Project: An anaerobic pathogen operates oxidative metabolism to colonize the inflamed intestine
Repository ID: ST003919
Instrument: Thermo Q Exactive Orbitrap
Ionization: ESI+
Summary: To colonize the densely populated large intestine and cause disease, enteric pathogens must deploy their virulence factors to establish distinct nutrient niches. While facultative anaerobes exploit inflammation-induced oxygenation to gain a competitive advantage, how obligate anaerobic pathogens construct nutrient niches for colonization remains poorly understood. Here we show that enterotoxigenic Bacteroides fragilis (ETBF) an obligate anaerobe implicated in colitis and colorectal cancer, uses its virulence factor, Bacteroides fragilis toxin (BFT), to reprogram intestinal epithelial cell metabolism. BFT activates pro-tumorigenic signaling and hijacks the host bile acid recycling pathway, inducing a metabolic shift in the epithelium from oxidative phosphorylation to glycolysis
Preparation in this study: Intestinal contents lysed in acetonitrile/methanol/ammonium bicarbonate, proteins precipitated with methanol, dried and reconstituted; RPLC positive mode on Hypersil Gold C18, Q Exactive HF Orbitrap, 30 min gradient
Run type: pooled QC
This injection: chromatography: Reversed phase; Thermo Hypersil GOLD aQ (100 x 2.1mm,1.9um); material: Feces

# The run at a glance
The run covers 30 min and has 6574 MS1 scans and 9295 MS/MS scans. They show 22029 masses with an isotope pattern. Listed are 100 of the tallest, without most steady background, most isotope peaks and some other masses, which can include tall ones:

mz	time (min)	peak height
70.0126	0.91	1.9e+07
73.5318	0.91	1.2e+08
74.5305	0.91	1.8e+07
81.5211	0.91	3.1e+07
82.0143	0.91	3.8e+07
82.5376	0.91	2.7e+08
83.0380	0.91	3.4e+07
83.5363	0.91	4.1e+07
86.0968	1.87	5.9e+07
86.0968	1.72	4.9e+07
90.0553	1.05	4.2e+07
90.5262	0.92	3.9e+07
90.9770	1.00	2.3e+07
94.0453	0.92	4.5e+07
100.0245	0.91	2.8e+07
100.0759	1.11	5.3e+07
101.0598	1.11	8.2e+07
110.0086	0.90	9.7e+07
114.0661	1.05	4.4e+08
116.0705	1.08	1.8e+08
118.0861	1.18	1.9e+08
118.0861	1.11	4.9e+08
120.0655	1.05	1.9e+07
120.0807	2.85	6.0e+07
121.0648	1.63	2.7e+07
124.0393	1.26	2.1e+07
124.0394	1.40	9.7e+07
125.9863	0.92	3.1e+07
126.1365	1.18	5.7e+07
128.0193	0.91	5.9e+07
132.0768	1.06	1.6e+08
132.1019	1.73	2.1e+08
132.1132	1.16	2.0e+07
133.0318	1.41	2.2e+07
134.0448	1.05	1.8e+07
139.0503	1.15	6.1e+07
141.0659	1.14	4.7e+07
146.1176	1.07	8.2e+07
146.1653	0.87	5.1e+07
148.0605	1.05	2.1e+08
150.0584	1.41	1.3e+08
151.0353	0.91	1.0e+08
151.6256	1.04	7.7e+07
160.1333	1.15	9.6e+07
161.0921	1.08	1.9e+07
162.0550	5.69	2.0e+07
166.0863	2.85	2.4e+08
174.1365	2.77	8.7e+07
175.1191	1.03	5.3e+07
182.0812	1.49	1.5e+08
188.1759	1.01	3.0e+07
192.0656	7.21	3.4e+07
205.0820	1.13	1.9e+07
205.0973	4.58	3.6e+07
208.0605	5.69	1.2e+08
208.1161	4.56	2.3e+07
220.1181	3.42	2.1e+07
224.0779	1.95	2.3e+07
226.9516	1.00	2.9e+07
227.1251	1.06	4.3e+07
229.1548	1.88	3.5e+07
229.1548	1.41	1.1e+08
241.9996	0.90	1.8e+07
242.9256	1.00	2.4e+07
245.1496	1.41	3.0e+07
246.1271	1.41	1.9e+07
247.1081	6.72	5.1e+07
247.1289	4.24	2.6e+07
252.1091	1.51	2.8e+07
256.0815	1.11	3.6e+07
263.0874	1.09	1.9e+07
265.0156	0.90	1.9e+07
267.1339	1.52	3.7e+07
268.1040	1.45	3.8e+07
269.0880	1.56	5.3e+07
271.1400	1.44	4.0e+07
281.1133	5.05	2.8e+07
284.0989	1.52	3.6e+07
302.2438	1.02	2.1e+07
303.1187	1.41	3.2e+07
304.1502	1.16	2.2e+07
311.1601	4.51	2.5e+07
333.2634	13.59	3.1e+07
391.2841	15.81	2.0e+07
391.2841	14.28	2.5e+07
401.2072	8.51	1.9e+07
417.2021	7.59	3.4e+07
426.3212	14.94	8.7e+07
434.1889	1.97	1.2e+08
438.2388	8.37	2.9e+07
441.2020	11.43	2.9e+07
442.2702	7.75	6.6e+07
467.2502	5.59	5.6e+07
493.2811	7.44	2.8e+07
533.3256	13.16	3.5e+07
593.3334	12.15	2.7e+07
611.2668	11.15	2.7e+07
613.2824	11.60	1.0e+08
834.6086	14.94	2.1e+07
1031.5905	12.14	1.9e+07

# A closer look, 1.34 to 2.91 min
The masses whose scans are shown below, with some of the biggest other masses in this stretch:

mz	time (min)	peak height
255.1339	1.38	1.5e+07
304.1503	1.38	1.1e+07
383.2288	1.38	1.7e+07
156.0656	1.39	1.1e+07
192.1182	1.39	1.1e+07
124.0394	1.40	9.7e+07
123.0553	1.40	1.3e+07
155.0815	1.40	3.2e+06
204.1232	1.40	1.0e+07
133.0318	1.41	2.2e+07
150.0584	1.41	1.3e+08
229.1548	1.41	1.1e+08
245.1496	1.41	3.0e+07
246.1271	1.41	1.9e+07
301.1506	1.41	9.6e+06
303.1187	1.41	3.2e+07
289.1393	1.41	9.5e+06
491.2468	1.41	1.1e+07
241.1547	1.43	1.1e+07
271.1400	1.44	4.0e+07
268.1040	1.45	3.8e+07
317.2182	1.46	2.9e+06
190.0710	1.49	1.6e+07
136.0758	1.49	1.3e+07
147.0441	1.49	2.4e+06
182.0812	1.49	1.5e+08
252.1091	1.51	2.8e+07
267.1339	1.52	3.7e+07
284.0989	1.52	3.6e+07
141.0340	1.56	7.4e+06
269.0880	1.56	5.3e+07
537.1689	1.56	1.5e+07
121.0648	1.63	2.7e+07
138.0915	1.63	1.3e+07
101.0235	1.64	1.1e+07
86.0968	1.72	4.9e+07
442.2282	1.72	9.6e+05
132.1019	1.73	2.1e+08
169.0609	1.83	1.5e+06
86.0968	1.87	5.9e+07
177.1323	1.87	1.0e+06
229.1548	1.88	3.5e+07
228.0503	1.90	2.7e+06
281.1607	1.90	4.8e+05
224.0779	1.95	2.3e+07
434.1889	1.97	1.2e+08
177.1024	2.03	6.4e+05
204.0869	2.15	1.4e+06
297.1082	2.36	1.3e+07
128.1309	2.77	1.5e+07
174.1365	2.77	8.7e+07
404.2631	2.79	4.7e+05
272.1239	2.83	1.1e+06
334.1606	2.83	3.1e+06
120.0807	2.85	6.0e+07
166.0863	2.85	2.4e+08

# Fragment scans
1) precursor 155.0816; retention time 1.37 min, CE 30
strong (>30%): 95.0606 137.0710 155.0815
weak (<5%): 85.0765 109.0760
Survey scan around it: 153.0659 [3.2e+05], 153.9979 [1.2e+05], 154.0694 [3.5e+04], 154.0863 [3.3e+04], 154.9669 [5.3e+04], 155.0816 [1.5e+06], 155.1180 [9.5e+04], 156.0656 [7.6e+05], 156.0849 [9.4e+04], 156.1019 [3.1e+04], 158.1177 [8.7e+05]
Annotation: C7H11N2O2+; most likely C7H10N2O2 as [M+H]+. No structure assigned. Confidence 0.97.
Peak formulas, by exact mass:
- 155.0815: C7H11N2O2+ (precursor)
- 137.0710: C7H9N2O+ loss of H2O
- 95.0606: C5H7N2+ loss of C2H4O2

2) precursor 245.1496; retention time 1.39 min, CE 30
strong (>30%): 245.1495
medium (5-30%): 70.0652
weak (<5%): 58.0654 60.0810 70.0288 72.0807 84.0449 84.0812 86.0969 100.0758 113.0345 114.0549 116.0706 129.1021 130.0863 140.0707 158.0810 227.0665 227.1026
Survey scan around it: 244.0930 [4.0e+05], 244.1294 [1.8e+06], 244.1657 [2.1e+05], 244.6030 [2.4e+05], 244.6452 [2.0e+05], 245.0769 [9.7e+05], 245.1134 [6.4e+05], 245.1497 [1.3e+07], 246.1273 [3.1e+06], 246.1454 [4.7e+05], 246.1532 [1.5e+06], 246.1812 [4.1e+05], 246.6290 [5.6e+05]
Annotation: The ion is C11H21N2O4+. Confidence 0.98. Likely class: Carboxylic acids and derivatives.
Peak formulas, by exact mass:
- 245.1495: C11H21N2O4+ (precursor)
- 158.0810: C7H12NO3+ loss of C4H9NO
- 140.0707: C7H10NO2+
- 130.0863: C6H12NO2+
- 129.1021: C6H13N2O+
- 116.0706: C5H10NO2+
- 114.0549: C5H8NO2+
- 113.0345: C4H5N2O2+
- 100.0758: C5H10NO+
- 86.0969: C5H12N+
- 84.0812: C5H10N+
- 84.0449: C4H6NO+
- 72.0807: C4H10N+
- 70.0652: C4H8N+
- 70.0288: C3H4NO+
- 60.0810: C3H10N+
- 58.0654: C3H8N+

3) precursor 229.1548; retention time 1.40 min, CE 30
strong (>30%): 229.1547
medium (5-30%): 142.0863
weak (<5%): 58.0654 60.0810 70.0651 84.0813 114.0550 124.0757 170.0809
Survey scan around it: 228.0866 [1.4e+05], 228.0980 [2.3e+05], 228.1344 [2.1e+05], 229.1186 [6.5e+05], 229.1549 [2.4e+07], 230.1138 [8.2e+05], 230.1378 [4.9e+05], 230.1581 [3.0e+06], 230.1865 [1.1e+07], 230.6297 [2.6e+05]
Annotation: The ion is C11H21N2O3+. Confidence 0.99. Likely class: Carboxylic acids and derivatives.
Peak formulas, by exact mass:
- 229.1547: C11H21N2O3+ (precursor)
- 170.0809: C8H12NO3+ loss of C3H9N
- 142.0863: C7H12NO2+ loss of C4H9NO
- 124.0757: C7H10NO+
- 114.0550: C5H8NO2+
- 84.0813: C5H10N+
- 70.0651: C4H8N+
- 60.0810: C3H10N+
- 58.0654: C3H8N+

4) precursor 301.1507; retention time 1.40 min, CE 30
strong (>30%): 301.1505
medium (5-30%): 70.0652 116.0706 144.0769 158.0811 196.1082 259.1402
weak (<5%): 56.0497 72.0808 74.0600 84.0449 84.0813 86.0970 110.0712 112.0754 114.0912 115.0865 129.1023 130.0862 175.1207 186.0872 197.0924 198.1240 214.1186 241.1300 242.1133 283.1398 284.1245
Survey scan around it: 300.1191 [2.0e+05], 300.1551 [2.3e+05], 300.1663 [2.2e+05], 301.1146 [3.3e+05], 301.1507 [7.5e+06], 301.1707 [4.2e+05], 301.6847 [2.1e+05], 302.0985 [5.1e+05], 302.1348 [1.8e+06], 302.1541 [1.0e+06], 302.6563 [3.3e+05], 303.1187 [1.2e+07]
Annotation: C12H21N4O5+; most likely C12H20N4O5 as [M+H]+. No structure assigned. Confidence 0.89. Likely class: Carboxylic acids and derivatives.
Peak formulas, by exact mass:
- 301.1505: C12H21N4O5+ (precursor)
- 284.1245: C12H18N3O5+ loss of NH3
- 283.1398: C12H19N4O4+ loss of H2O
- 259.1402: C10H19N4O4+ loss of C2H2O
- 242.1133: C10H16N3O4+ loss of C2H5NO
- 241.1300: C10H17N4O3+ loss of C2H4O2
- 214.1186: C9H16N3O3+ loss of C3H5NO2
- 198.1240: C9H16N3O2+
- 197.0924: C9H13N2O3+
- 196.1082: C9H14N3O2+
- 186.0872: C7H12N3O3+
- 158.0811: C7H12NO3+
- 144.0769: C5H10N3O2+
- 130.0862: C6H12NO2+
- 129.1023: C6H13N2O+
- 116.0706: C5H10NO2+
- 115.0865: C5H11N2O+
- 114.0912: C6H12NO+
- 112.0754: C6H10NO+
- 110.0712: C5H8N3+
- 86.0970: C5H12N+
- 84.0813: C5H10N+
- 84.0449: C4H6NO+
- 74.0600: C3H8NO+
- 72.0808: C4H10N+
- 70.0652: C4H8N+
- 56.0497: C3H6N+
Structure candidates for C12H20N4O5 [M+H]+, most likely first:
- CC(=O)NC(CCCN=C1NC(=O)C(C)(CO)N1)C(=O)O (in silico): 15%
- other: 85%

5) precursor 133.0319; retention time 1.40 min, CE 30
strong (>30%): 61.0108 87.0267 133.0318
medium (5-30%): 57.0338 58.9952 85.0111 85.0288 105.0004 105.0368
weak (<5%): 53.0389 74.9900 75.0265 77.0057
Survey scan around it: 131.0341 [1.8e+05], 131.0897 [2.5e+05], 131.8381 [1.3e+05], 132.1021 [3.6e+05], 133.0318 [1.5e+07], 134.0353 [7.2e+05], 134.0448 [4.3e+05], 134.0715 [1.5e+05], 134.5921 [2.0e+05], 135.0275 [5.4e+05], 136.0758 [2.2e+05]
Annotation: The ion is C5H9O2S+. Confidence 1.00.
Peak formulas, by exact mass:
- 133.0318: C5H9O2S+ (precursor)
- 105.0368: C4H9OS+ loss of CO
- 105.0004: C3H5O2S+ loss of C2H4
- 87.0267: C4H7S+ loss of CH2O2
- 85.0288: C4H5O2+ loss of CH4S
- 85.0111: C4H5S+ loss of CH4O2
- 75.0265: C3H7S+ loss of C2H2O2
- 61.0108: C2H5S+ loss of C3H4O2
- 58.9952: C2H3S+ loss of C3H6O2
- 57.0338: C3H5O+ loss of C2H4OS

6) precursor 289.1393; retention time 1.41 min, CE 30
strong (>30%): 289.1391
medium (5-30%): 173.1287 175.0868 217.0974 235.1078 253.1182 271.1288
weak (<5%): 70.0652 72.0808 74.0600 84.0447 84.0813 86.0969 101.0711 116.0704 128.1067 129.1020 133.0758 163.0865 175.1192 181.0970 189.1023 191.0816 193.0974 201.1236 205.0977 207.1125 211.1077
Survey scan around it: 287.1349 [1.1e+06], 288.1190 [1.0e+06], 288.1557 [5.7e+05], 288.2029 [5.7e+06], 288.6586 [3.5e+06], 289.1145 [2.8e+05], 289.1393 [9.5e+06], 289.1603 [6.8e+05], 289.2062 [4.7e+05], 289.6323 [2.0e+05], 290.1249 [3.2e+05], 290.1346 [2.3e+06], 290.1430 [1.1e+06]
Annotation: C12H21N2O6+; most likely C12H20N2O6 as [M+H]+. No structure assigned. Confidence 0.98. Likely class: Diazines.
Peak formulas, by exact mass:
- 289.1391: C12H21N2O6+ (precursor)
- 271.1288: C12H19N2O5+ loss of H2O
- 253.1182: C12H17N2O4+ loss of 2 H2O
- 235.1078: C12H15N2O3+ loss of 3 H2O
- 217.0974: C12H13N2O2+
- 211.1077: C10H15N2O3+ loss of C2H6O3
- 207.1125: C11H15N2O2+
- 205.0977: C11H13N2O2+
- 201.1236: C9H17N2O3+ loss of C3H4O3
- 193.0974: C10H13N2O2+
- 191.0816: C10H11N2O2+
- 189.1023: C11H13N2O+
- 181.0970: C9H13N2O2+
- 175.0868: C10H11N2O+
- 173.1287: C8H17N2O2+
- 163.0865: C9H11N2O+
- 133.0758: C8H9N2+
- 129.1020: C6H13N2O+
- 128.1067: C7H14NO+
- 116.0704: C5H10NO2+
- 101.0711: C4H9N2O+
- 86.0969: C5H12N+
- 84.0813: C5H10N+
- 84.0447: C4H6NO+
- 74.0600: C3H8NO+
- 72.0808: C4H10N+
- 70.0652: C4H8N+
Structure candidates for C12H20N2O6 [M+H]+, most likely first:
- 4-[6-(2,3,4-trihydroxybutyl)pyrazin-2-yl]butane-1,2,3-triol, OCC(O)C(O)Cc1cncc(CC(O)C(O)CO)n1: 9%
- 4-[5-(2,3,4-trihydroxybutyl)pyrazin-2-yl]butane-1,2,3-triol, OCC(O)C(O)Cc1cnc(CC(O)C(O)CO)cn1 (in silico): 8%
- 1-[5-(3,4-dihydroxybutyl)pyrazin-2-yl]butane-1,2,3,4-tetrol, OCC(O)CCc1cnc(C(O)C(O)C(O)CO)cn1: 4%
- other: 79%

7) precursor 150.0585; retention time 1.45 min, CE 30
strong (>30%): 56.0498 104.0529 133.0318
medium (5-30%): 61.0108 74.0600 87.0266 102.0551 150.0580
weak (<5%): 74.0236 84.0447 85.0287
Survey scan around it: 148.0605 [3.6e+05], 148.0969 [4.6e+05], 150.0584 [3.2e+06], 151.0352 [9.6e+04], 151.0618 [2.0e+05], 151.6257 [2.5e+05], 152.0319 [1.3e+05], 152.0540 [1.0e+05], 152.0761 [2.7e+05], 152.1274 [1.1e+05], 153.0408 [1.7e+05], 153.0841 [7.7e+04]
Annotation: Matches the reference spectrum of Methionine. Formula C5H11NO2S, ion [M+H]+, structure CSCCC(N)C(=O)O.
Peak formulas, by exact mass:
- 150.0580: C5H12NO2S+ (precursor)
- 133.0318: C5H9O2S+ loss of NH3
- 104.0529: C4H10NS+ loss of CH2O2
- 102.0551: C4H8NO2+ loss of CH4S
- 87.0266: C4H7S+ loss of CH5NO2
- 85.0287: C4H5O2+
- 84.0447: C4H6NO+
- 74.0600: C3H8NO+ loss of C2H4OS
- 74.0236: C2H4NO2+ loss of C3H8S
- 61.0108: C2H5S+ loss of C3H7NO2
- 56.0498: C3H6N+ loss of C2H6O2S

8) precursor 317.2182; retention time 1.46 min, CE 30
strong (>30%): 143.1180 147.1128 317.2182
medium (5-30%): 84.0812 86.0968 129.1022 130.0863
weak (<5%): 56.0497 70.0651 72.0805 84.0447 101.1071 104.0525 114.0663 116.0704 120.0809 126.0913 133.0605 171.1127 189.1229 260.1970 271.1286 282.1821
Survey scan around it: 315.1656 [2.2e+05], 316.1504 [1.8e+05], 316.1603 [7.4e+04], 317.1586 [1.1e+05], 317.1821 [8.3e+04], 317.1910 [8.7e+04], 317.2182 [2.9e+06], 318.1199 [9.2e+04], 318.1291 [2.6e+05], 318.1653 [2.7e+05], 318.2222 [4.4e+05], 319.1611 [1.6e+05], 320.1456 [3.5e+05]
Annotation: Tentatively glycylisoleucyllysine, CCC(C)C(NC(=O)CN)C(=O)NC(CCCCN)C(=O)O or a related isomer (C14H28N4O4, [M+H]+). Confidence 0.51. Likely class: Polypeptides.
Peak formulas, by exact mass:
- 317.2182: C14H29N4O4+ (precursor)
- 282.1821: C14H24N3O3+ loss of H2O + NH3
- 260.1970: C12H26N3O3+ loss of C2H3NO
- 171.1127: C8H15N2O2+
- 147.1128: C6H15N2O2+
- 143.1180: C7H15N2O+
- 130.0863: C6H12NO2+
- 129.1022: C6H13N2O+
- 126.0913: C7H12NO+
- 120.0809: C8H10N+
- 114.0663: C4H8N3O+
- 86.0968: C5H12N+
- 84.0812: C5H10N+
- 70.0651: C4H8N+
Structure candidates for C14H28N4O4 [M+H]+, most likely first:
- glycylisoleucyllysine, CCC(C)C(NC(=O)CN)C(=O)NC(CCCCN)C(=O)O: 9%
- glycylleucyllysine, CC(C)CC(NC(=O)CN)C(=O)NC(CCCCN)C(=O)O: 4%
- other: 87%

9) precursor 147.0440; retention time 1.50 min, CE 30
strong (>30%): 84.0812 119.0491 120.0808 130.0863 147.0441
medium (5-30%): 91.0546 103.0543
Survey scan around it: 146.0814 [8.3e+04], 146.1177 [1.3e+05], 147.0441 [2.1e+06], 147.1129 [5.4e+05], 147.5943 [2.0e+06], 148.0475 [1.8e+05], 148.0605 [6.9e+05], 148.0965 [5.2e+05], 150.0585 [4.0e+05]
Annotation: Precursor loses CO to 119.0491. Fragments with one fitting formula: 103.0543 C8H7+, 91.0546 C7H7+, 84.0812 C5H10N+. No formula scored well. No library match. The spectrum may be mixed.

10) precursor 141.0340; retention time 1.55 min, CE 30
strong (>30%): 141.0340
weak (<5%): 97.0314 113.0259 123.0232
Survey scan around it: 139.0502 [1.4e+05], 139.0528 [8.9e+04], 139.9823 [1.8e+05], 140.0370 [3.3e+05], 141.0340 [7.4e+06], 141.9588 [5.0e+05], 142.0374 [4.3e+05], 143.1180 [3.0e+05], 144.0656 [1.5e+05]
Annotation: Probably not a sample metabolite as such: aluminium adduct ion, AlC2H10O5+. Confidence 0.57.

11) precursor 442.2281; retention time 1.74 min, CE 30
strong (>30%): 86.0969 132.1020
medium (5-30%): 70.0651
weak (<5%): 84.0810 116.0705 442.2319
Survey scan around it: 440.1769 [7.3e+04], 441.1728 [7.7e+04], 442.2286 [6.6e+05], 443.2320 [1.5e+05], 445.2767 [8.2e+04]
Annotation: Fragments with one fitting formula: 132.1020 C6H14NO2+, 86.0969 C5H12N+, 70.0651 C4H8N+. No formula scored well. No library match.

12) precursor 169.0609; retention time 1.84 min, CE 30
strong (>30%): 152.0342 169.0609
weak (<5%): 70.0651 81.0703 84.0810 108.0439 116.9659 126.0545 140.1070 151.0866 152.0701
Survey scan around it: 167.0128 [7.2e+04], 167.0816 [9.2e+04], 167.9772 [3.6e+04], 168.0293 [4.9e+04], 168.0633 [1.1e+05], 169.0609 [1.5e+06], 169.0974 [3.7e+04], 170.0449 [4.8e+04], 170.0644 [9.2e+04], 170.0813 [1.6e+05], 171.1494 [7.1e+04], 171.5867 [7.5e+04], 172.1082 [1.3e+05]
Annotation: C7H9N2O3+; most likely C7H8N2O3 as [M+H]+. No structure assigned. Confidence 0.83.
Peak formulas, by exact mass:
- 169.0609: C7H9N2O3+ (precursor)
- 152.0342: C7H6NO3+ loss of NH3

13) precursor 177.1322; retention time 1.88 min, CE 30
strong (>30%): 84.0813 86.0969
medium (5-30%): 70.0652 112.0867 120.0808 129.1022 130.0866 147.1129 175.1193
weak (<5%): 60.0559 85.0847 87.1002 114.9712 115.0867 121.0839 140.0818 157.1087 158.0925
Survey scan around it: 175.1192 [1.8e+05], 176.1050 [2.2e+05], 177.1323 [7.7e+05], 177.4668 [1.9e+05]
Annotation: No formula scored well. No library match.

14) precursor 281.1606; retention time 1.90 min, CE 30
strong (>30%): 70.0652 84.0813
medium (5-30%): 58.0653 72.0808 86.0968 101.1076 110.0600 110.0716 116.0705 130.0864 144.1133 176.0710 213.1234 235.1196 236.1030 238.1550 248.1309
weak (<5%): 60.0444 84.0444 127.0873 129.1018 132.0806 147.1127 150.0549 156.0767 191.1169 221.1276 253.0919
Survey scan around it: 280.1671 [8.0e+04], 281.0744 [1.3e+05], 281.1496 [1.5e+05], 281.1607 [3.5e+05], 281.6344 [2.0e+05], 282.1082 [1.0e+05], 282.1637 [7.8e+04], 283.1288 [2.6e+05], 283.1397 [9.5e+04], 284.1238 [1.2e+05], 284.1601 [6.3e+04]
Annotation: Candidate ion formulas, none certain: C13H21N4O3+, score 0.86. Top candidate: [M+H]+ of C13H20N4O3. Under C13H21N4O3+: assigned ions: 238.1550 C12H20N3O2+, 236.1030 C11H14N3O3+, 235.1196 C11H15N4O2+, 213.1234 C10H17N2O3+, 176.0710 C10H10NO2+, 144.1133 C6H14N3O+, 132.0806 C9H10N+, 130.0864 C6H12NO2+, 116.0705 C5H10NO2+, 110.0716 C5H8N3+, 110.0600 C6H8NO+, 101.1076 C5H13N2+, 86.0968 C5H12N+, 84.0813 C5H10N+, 84.0444 C4H6NO+, 72.0808 C4H10N+, 70.0652 C4H8N+, 60.0444 C2H6NO+, 58.0653 C3H8N+. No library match. The spectrum may be mixed.

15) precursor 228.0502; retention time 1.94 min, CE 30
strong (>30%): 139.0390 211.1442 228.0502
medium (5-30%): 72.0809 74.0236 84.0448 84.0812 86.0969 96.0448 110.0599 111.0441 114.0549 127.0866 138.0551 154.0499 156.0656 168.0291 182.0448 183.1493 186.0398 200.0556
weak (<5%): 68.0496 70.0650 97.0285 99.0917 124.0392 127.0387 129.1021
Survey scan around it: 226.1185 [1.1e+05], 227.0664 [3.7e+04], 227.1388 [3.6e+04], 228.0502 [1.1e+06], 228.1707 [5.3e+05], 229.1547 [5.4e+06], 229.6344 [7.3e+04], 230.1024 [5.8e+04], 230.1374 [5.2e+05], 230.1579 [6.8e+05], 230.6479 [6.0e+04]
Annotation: C9H10NO6+; most likely C9H9NO6 as [M+H]+. No structure assigned. Confidence 0.75.
Peak formulas, by exact mass:
- 228.0502: C9H10NO6+ (precursor)
- 200.0556: C8H10NO5+ loss of CO
- 186.0398: C7H8NO5+ loss of C2H2O
- 182.0448: C8H8NO4+ loss of CH2O2
- 168.0291: C7H6NO4+ loss of C2H4O2
- 156.0656: C7H10NO3+ loss of C2O3
- 154.0499: C7H8NO3+ loss of C2H2O3
- 139.0390: C7H7O3+ loss of C2H3NO3
- 138.0551: C7H8NO2+ loss of C2H2O4
- 127.0387: C6H7O3+
- 114.0549: C5H8NO2+
- 111.0441: C6H7O2+
- 110.0599: C6H8NO+
- 96.0448: C5H6NO+
- 84.0448: C4H6NO+
- 74.0236: C2H4NO2+
- 68.0496: C4H6N+

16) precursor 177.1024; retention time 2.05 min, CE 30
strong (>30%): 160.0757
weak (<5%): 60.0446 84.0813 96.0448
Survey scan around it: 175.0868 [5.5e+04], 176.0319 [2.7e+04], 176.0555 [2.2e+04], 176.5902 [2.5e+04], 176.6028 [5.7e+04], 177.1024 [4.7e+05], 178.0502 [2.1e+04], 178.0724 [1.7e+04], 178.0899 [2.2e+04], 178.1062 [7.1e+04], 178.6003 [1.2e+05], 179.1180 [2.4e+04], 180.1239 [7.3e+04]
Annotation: The ion is C10H13N2O+. Confidence 0.95.
Peak formulas, by exact mass:
- 160.0757: C10H10NO+ loss of NH3
Structure candidates for C10H12N2O [M+H]+, most likely first:
- CC1(C)NC(=O)c2ccccc2N1: 49%
- 4-Hydroxytryptamine, NCCc1c[nH]c2cccc(O)c12: 4%
- 6-Hydroxytryptamine, NCCc1c[nH]c2cc(O)ccc12: 3%
- other: 44%

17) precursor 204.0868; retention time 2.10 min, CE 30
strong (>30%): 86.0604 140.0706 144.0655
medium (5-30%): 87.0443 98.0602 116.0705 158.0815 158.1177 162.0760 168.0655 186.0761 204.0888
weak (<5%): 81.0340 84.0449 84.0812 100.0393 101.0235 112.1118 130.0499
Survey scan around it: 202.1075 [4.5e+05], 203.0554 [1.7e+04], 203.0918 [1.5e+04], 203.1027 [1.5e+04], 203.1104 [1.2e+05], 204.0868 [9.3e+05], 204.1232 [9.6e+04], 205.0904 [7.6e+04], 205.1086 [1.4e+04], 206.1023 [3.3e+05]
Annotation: C8H14NO5+; most likely C8H13NO5 as [M+H]+. No structure assigned. Confidence 0.96. Likely class: Carboxylic acids and derivatives.
Peak formulas, by exact mass:
- 204.0888: C8H14NO5+ (precursor)
- 186.0761: C8H12NO4+ loss of H2O
- 168.0655: C8H10NO3+ loss of 2 H2O
- 162.0760: C6H12NO4+ loss of C2H2O
- 158.0815: C7H12NO3+ loss of CH2O2
- 144.0655: C6H10NO3+ loss of C2H4O2
- 140.0706: C7H10NO2+ loss of CH2O2 + H2O
- 116.0705: C5H10NO2+ loss of C3H4O3
- 101.0235: C4H5O3+
- 98.0602: C5H8NO+
- 87.0443: C4H7O2+
- 86.0604: C4H8NO+
- 84.0812: C5H10N+
Structure candidates for C8H13NO5 [M+H]+, most likely first:
- 4-(3-carboxypropylamino)-4-oxobutanoic acid, O=C(O)CCCNC(=O)CCC(=O)O (in silico): 11%
- other: 89%

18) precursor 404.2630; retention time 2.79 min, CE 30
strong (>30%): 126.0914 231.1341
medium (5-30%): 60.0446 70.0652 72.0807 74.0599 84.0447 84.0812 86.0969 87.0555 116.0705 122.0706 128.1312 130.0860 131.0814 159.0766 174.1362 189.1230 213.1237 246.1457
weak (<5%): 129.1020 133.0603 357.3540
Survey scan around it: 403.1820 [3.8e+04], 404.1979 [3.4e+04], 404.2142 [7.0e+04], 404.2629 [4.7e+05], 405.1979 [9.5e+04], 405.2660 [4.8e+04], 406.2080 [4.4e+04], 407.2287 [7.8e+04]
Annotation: Fragments with one fitting formula: 159.0766 C6H11N2O3+, 131.0814 C5H11N2O2+, 130.0860 C6H12NO2+, 126.0914 C7H12NO+, 116.0705 C5H10NO2+, 87.0555 C3H7N2O+, 86.0969 C5H12N+, 84.0812 C5H10N+, 84.0447 C4H6NO+, 74.0599 C3H8NO+, 72.0807 C4H10N+, 70.0652 C4H8N+, 60.0446 C2H6NO+. No formula scored well. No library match.

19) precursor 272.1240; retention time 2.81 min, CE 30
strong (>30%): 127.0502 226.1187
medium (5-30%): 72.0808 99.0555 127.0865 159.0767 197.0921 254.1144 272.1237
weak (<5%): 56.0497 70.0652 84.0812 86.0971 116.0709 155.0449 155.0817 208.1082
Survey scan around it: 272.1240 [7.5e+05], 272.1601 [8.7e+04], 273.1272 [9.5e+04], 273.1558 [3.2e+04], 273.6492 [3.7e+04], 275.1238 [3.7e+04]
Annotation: The ion is C11H18N3O5+. Confidence 1.00.
Peak formulas, by exact mass:
- 272.1237: C11H18N3O5+ (precursor)
- 254.1144: C11H16N3O4+ loss of H2O
- 226.1187: C10H16N3O3+ loss of CH2O2
- 197.0921: C9H13N2O3+ loss of C2H5NO2
- 159.0767: C6H11N2O3+
- 127.0865: C6H11N2O+
- 127.0502: C5H7N2O2+
- 99.0555: C4H7N2O+
- 86.0971: C5H12N+
- 72.0808: C4H10N+
- 70.0652: C4H8N+

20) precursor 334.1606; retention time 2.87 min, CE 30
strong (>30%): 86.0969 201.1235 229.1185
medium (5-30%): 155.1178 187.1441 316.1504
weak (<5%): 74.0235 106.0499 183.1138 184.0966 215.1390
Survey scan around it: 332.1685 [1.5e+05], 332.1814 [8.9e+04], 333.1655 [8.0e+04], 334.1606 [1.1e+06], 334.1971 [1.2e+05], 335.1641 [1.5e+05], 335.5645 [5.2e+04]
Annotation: C13H24N3O7+; most likely C13H23N3O7 as [M+H]+. No structure assigned. Confidence 0.97.
Peak formulas, by exact mass:
- 316.1504: C13H22N3O6+ loss of H2O
- 229.1185: C10H17N2O4+
- 201.1235: C9H17N2O3+
- 187.1441: C9H19N2O2+
- 155.1178: C8H15N2O+
- 86.0969: C5H12N+

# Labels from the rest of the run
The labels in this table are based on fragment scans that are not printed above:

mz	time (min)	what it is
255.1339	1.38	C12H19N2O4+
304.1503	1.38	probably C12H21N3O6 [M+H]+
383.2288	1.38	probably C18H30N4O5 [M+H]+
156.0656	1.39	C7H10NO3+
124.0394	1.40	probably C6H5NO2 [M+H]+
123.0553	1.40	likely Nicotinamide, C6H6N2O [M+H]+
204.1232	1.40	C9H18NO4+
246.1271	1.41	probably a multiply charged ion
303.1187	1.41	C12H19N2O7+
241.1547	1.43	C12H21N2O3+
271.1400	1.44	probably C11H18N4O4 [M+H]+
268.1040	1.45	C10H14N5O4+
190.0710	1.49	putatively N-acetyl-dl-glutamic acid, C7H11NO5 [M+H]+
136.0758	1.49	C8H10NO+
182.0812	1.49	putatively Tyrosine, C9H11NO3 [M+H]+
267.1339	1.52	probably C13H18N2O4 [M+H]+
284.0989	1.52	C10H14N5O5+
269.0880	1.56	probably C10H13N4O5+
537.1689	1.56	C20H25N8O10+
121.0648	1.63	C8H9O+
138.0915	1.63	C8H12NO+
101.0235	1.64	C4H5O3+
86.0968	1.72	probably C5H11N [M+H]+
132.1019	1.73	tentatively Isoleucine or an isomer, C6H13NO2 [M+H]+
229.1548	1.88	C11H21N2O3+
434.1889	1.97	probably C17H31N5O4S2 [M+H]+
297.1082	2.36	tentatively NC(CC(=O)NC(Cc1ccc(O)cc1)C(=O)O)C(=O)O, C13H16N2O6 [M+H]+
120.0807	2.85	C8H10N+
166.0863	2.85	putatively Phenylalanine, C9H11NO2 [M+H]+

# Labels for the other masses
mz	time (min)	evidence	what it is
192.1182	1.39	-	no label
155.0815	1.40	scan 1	probably C7H10N2O2 [M+H]+
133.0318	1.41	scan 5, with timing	probably [M+H-NH3]+ of the molecule that gives 150.0584 (putatively Methionine)
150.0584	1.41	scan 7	putatively Methionine, C5H11NO2S [M+H]+
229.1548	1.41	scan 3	C11H21N2O3+
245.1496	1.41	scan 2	C11H21N2O4+
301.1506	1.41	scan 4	probably C12H20N4O5 [M+H]+
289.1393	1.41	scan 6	probably C12H20N2O6 [M+H]+
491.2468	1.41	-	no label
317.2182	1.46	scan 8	tentatively glycylisoleucyllysine or an isomer, C14H28N4O4 [M+H]+
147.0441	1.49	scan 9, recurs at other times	no label (perhaps background, or a peak's tail)
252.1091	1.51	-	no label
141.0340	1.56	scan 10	probably an aluminium adduct ion
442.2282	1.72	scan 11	no label
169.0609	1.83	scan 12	probably C7H8N2O3 [M+H]+
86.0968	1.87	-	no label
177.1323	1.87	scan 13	no label
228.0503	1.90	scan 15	probably C9H9NO6 [M+H]+
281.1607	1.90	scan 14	no label
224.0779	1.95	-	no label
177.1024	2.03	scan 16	C10H13N2O+
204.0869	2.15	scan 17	probably C8H13NO5 [M+H]+
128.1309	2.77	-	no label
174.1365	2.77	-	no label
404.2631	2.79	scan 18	no label
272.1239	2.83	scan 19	C11H18N3O5+
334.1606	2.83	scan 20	probably C13H23N3O7 [M+H]+

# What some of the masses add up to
- At 1.41 min, 2 masses probably come from one molecule, putatively Methionine (C5H11NO2S): 150.0584 [M+H]+ and 133.0318 [M+H-NH3]+.